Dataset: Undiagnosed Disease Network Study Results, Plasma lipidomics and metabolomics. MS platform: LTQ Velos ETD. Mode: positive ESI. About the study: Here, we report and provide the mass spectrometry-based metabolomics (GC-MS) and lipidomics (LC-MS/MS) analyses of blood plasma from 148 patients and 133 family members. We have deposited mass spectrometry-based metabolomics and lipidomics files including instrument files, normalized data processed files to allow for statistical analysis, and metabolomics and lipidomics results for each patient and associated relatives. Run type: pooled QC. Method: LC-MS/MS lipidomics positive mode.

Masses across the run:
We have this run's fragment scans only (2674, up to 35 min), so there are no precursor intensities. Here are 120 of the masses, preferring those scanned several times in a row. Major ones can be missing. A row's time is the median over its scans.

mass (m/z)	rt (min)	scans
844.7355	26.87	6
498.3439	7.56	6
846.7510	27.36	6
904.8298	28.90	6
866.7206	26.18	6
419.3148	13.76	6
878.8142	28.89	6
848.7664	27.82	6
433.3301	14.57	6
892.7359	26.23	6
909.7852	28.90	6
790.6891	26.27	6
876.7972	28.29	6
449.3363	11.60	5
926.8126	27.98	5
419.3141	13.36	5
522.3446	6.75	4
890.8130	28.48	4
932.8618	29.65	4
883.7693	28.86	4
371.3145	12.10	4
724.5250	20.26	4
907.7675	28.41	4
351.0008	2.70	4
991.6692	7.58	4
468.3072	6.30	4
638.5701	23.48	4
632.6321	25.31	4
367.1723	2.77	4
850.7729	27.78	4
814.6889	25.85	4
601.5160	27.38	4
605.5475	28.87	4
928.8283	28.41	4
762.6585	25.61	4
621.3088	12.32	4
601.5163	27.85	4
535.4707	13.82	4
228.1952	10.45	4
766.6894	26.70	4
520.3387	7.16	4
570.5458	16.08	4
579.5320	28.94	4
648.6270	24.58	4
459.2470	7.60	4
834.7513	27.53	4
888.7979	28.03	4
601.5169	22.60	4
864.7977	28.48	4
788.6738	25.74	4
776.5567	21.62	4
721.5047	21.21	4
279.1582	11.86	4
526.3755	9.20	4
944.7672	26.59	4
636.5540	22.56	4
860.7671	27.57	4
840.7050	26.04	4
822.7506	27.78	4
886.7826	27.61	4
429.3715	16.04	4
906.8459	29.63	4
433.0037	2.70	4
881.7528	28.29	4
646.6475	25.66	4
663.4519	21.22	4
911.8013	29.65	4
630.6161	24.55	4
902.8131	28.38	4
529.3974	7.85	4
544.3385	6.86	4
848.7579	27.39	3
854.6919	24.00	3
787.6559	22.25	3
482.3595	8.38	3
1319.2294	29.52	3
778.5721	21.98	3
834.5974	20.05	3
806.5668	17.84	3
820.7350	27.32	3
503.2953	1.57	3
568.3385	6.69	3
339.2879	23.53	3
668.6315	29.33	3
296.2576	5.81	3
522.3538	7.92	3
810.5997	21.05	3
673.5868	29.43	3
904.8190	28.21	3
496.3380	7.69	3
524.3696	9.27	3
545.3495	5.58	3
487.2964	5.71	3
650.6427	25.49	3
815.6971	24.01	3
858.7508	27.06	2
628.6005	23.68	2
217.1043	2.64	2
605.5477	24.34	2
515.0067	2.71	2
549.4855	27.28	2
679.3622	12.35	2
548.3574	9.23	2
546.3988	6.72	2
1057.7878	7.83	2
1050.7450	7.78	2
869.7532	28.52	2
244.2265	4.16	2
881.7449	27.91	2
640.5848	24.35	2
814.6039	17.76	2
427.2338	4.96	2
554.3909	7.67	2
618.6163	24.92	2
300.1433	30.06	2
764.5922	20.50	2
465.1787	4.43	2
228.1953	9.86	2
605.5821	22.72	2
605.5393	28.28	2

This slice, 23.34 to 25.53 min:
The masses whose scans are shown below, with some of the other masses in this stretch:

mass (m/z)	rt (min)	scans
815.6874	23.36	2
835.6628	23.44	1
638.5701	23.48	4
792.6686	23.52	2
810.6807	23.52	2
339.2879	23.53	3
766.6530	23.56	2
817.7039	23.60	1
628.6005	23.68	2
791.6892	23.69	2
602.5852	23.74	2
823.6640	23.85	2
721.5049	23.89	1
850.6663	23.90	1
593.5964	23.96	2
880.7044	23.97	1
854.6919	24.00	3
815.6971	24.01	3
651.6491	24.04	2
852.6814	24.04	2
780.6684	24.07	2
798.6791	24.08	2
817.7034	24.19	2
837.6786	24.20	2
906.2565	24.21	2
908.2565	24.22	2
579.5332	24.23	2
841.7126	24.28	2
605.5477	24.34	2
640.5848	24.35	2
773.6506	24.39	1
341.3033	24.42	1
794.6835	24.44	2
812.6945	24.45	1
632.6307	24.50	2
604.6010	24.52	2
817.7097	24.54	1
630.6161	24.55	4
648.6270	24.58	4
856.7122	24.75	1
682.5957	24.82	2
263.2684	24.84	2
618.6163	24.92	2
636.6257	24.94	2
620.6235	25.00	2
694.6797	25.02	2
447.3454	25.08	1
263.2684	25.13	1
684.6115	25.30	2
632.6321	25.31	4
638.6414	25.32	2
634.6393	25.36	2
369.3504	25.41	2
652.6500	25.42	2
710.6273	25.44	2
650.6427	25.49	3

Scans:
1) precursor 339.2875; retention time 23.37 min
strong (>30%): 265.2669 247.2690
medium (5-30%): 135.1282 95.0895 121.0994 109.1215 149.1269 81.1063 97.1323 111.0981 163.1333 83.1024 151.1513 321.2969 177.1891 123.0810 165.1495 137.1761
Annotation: Ion formula probably C21H39O3+. A better scan would help confirm this. Much of the strong signal is not assigned to this ion.

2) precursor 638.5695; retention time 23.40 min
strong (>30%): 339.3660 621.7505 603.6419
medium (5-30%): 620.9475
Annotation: Ion formula probably C39H76NO5+. A better scan would help confirm this. Much of the strong signal is not assigned to this ion.

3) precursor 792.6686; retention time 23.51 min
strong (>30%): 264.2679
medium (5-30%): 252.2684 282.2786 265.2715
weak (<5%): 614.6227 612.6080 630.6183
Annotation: Likely the lipid HexCer 42:2;O2 (C48H91NO8, [M+H-H2O]+). Confidence 0.82.
Peaks: 614.6227: C42H80NO+; 282.2786: C18H36NO+; 264.2679: C18H34N+; 252.2684: C17H34N+

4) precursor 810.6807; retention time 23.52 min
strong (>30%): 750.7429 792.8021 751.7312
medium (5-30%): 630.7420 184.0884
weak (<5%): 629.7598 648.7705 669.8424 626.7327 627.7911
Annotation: Composition C48H92NO8+; not identified further. A better scan would help confirm this. Much of the strong signal is not assigned to this ion.

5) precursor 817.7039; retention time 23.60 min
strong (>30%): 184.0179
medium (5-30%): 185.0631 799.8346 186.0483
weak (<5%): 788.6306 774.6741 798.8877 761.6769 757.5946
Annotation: Ion formula probably C47H96N2O6P+. What was isolated is the M+2 isotope of that ion.

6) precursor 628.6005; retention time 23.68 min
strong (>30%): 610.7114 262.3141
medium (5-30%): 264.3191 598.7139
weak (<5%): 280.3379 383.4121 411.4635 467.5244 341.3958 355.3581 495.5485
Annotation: Composition C42H78NO2+; not identified further. A better scan would help confirm this. Much of the strong signal is not assigned to this ion.

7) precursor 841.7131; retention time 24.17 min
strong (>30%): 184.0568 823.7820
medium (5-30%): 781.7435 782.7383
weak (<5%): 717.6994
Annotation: Ion formula probably C49H98N2O6P+. A better scan would help confirm this. Much of the strong signal is not assigned to this ion.

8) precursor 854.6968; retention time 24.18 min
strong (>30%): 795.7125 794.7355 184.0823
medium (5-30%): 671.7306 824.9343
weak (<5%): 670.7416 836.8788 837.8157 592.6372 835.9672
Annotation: Ion formula probably C50H97NO7P+. A better scan would help confirm this.

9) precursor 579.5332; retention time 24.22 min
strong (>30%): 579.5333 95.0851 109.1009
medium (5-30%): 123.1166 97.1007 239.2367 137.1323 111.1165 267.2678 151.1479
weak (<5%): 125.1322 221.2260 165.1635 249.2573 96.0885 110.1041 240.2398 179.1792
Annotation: Ion formula probably C37H71O4+.
Peaks: 579.5333: precursor; 267.2678: C18H35O+; 249.2573: C18H33+; 239.2367: C16H31O+; 221.2260: C16H29+; 165.1635: C12H21+; 151.1479: C11H19+; 137.1323: C10H17+; 125.1322: C9H17+; 123.1166: C9H15+; 111.1165: C8H15+; 109.1009: C8H13+; 97.1007: C7H13+; 95.0851: C7H11+

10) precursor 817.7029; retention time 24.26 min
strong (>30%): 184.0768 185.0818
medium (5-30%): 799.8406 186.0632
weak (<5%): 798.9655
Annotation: Ion formula probably C47H96N2O6P+. What was isolated is the M+2 isotope of that ion.

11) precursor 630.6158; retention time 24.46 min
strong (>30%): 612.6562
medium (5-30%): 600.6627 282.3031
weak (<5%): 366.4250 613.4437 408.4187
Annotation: Ion formula probably C42H80NO2+. This ion alone may not settle the call. Much of the strong signal is not assigned to this ion.

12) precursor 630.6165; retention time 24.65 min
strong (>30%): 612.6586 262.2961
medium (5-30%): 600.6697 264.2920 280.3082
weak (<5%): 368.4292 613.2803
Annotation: Composition C42H80NO2+; not identified further. A better scan would help confirm this. Much of the strong signal is not assigned to this ion.

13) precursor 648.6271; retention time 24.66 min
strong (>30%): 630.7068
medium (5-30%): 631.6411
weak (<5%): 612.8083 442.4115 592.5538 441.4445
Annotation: Composition C42H82NO3+; not identified further. A better scan would help confirm this. Much of the strong signal is not assigned to this ion.

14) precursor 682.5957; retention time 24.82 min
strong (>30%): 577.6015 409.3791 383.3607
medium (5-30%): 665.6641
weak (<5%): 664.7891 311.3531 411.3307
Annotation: Composition C41H80NO6+; not identified further. A better scan would help confirm this.

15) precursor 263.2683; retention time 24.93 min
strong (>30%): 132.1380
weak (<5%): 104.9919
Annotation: Ion formula probably C14H35N2O2+. Confidence 0.74.
Peaks: 132.1380: C7H18NO+

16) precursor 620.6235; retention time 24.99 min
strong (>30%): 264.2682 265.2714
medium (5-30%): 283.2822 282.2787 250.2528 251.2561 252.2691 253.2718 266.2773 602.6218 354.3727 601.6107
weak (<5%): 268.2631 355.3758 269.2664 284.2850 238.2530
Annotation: Ion formula probably C41H80NO2+. What was isolated is the M+2 isotope of that ion.

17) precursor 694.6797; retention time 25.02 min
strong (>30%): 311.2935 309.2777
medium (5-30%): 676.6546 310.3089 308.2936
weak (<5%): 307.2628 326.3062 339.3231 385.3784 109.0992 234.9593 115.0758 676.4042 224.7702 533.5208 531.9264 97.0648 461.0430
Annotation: Ranked ion formulas (unconfirmed): C43H88N3O3+ 0.47.

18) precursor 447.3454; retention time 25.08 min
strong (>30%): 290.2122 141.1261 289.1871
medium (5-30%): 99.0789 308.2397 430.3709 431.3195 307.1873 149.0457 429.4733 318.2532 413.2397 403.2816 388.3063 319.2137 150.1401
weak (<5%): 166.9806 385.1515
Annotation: Ion formula probably C28H47O4+. Much of the strong signal is not assigned to this ion.

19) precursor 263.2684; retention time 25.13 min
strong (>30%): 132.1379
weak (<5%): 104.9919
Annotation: Ion formula probably C14H35N2O2+. Confidence 0.74.
Peaks: 132.1379: C7H18NO+

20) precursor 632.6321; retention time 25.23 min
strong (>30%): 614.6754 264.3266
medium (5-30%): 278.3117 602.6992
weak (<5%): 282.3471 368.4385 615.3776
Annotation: Composition C42H82NO2+; not identified further. A better scan would help confirm this. Much of the strong signal is not assigned to this ion.

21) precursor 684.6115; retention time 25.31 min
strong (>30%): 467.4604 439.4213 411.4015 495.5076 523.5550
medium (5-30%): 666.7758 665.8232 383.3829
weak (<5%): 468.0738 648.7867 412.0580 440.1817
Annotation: Composition C41H82NO6+; not identified further. A better scan would help confirm this.

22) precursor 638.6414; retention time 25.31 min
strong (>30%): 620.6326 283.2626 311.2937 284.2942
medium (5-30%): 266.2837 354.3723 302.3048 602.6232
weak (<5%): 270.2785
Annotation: Likely the lipid Cer 41:0;O2 (C41H83NO3, [M+H]+). Confidence 0.79.
Peaks: 620.6326: C41H82NO2+ (loss of H2O); 602.6232: C41H80NO+ (loss of 2 H2O); 354.3723: C23H48NO+; 311.2937: C20H39O2+; 302.3048: C18H40NO2+; 284.2942: C18H38NO+; 283.2626: C18H35O2+; 266.2837: C18H36N+

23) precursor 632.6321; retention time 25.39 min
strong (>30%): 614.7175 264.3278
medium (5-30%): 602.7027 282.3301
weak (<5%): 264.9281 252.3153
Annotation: Ion formula probably C42H82NO2+. A better scan would help confirm this. Much of the strong signal is not assigned to this ion.

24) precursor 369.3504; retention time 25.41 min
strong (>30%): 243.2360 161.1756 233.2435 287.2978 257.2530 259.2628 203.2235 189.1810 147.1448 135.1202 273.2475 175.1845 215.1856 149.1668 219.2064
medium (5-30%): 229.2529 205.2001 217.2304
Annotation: Ion formula probably C27H45+. A better scan would help confirm this. Much of the strong signal is not assigned to this ion.

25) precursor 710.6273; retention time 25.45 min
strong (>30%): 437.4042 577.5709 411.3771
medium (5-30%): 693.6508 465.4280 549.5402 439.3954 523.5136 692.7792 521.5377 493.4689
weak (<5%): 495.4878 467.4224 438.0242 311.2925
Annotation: Ion formula probably C43H84NO6+. A better scan would help confirm this.

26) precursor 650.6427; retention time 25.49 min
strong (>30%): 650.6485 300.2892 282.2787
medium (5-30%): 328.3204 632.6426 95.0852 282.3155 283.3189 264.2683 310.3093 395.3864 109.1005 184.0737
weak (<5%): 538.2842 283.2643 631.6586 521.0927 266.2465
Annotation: Ranked ion formulas (unconfirmed): C42H84NO3+ 0.78. If right, neutral C42H83NO3, [M+H]+. Assuming C42H84NO3+: fragment formulas: 395.3864 C26H51O2+, 328.3204 C20H42NO2+, 310.3093 C20H40NO+, 300.2892 C18H38NO2+, 282.3155 C19H40N+, 282.2787 C18H36NO+, 266.2465 C17H32NO+, 264.2683 C18H34N+, 109.1005 C8H13+, 95.0852 C7H11+. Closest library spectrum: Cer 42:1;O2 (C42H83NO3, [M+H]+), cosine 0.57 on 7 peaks; too weak to name it. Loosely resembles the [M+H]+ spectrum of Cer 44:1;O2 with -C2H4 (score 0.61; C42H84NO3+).

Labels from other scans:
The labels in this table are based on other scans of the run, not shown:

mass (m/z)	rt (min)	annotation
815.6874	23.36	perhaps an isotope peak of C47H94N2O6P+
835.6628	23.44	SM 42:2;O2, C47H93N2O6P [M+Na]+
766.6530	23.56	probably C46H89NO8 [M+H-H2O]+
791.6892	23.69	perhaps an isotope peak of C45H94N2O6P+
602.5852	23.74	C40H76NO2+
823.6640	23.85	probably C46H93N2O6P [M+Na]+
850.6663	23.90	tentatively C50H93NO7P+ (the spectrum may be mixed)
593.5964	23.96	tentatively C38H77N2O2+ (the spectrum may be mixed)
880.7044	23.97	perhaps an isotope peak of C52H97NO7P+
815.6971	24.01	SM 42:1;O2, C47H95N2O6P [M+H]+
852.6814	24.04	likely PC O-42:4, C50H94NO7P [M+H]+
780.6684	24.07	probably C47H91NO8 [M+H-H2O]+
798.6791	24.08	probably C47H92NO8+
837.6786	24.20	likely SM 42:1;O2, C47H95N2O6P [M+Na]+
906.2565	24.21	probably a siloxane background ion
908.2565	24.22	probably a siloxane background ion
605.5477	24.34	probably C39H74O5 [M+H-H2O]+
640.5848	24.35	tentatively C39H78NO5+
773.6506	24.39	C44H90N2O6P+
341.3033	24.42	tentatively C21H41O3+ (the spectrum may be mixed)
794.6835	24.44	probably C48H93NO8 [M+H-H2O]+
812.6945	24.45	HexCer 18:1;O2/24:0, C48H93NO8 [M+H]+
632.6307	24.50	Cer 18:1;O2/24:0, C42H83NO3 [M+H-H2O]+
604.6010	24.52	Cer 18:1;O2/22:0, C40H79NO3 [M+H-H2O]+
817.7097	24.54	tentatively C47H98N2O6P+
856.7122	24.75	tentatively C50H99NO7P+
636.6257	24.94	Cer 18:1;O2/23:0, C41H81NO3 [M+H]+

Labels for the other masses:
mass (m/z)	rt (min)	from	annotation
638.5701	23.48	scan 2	tentatively C39H76NO5+ (the spectrum may be mixed)
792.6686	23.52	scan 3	likely HexCer 42:2;O2, C48H91NO8 [M+H-H2O]+
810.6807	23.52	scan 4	probably C48H92NO8+ (the spectrum may be mixed)
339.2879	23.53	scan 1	tentatively C21H39O3+ (the spectrum may be mixed)
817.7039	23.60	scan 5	perhaps an isotope peak of C47H96N2O6P+
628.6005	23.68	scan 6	probably C42H78NO2+ (the spectrum may be mixed)
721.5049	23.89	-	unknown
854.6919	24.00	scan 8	tentatively C50H97NO7P+
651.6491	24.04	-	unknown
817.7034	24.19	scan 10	perhaps an isotope peak of C47H96N2O6P+
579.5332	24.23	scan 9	tentatively C37H71O4+
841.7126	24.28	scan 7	tentatively C49H98N2O6P+ (the spectrum may be mixed)
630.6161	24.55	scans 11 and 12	tentatively C42H80NO2+ (the spectrum may be mixed)
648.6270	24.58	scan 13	probably C42H82NO3+ (the spectrum may be mixed)
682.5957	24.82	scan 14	probably C41H80NO6+
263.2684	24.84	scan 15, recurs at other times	tentatively C14H35N2O2+ (perhaps background, or a peak's tail)
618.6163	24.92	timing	probably [M+H-H2O]+ of the molecule that gives 636.6257 (Cer 18:1;O2/23:0)
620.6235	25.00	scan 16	perhaps an isotope peak of C41H80NO2+
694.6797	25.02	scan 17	unknown
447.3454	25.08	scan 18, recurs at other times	tentatively C28H47O4+ (the spectrum may be mixed) (perhaps background, or a peak's tail)
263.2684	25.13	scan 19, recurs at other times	tentatively C14H35N2O2+ (perhaps background, or a peak's tail)
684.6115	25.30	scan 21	probably C41H82NO6+
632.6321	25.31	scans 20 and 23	probably C42H82NO2+ (the spectrum may be mixed)
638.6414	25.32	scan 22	likely Cer 41:0;O2, C41H83NO3 [M+H]+
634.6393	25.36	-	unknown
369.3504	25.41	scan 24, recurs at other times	tentatively C27H45+ (the spectrum may be mixed) (perhaps background, or a peak's tail)
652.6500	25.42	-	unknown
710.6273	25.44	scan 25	tentatively C43H84NO6+
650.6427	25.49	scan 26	unknown

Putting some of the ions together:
- At 24.94 min, 2 masses probably come from one molecule, Cer 18:1;O2/23:0 (C41H81NO3): 636.6257 [M+H]+ and 618.6163 [M+H-H2O]+.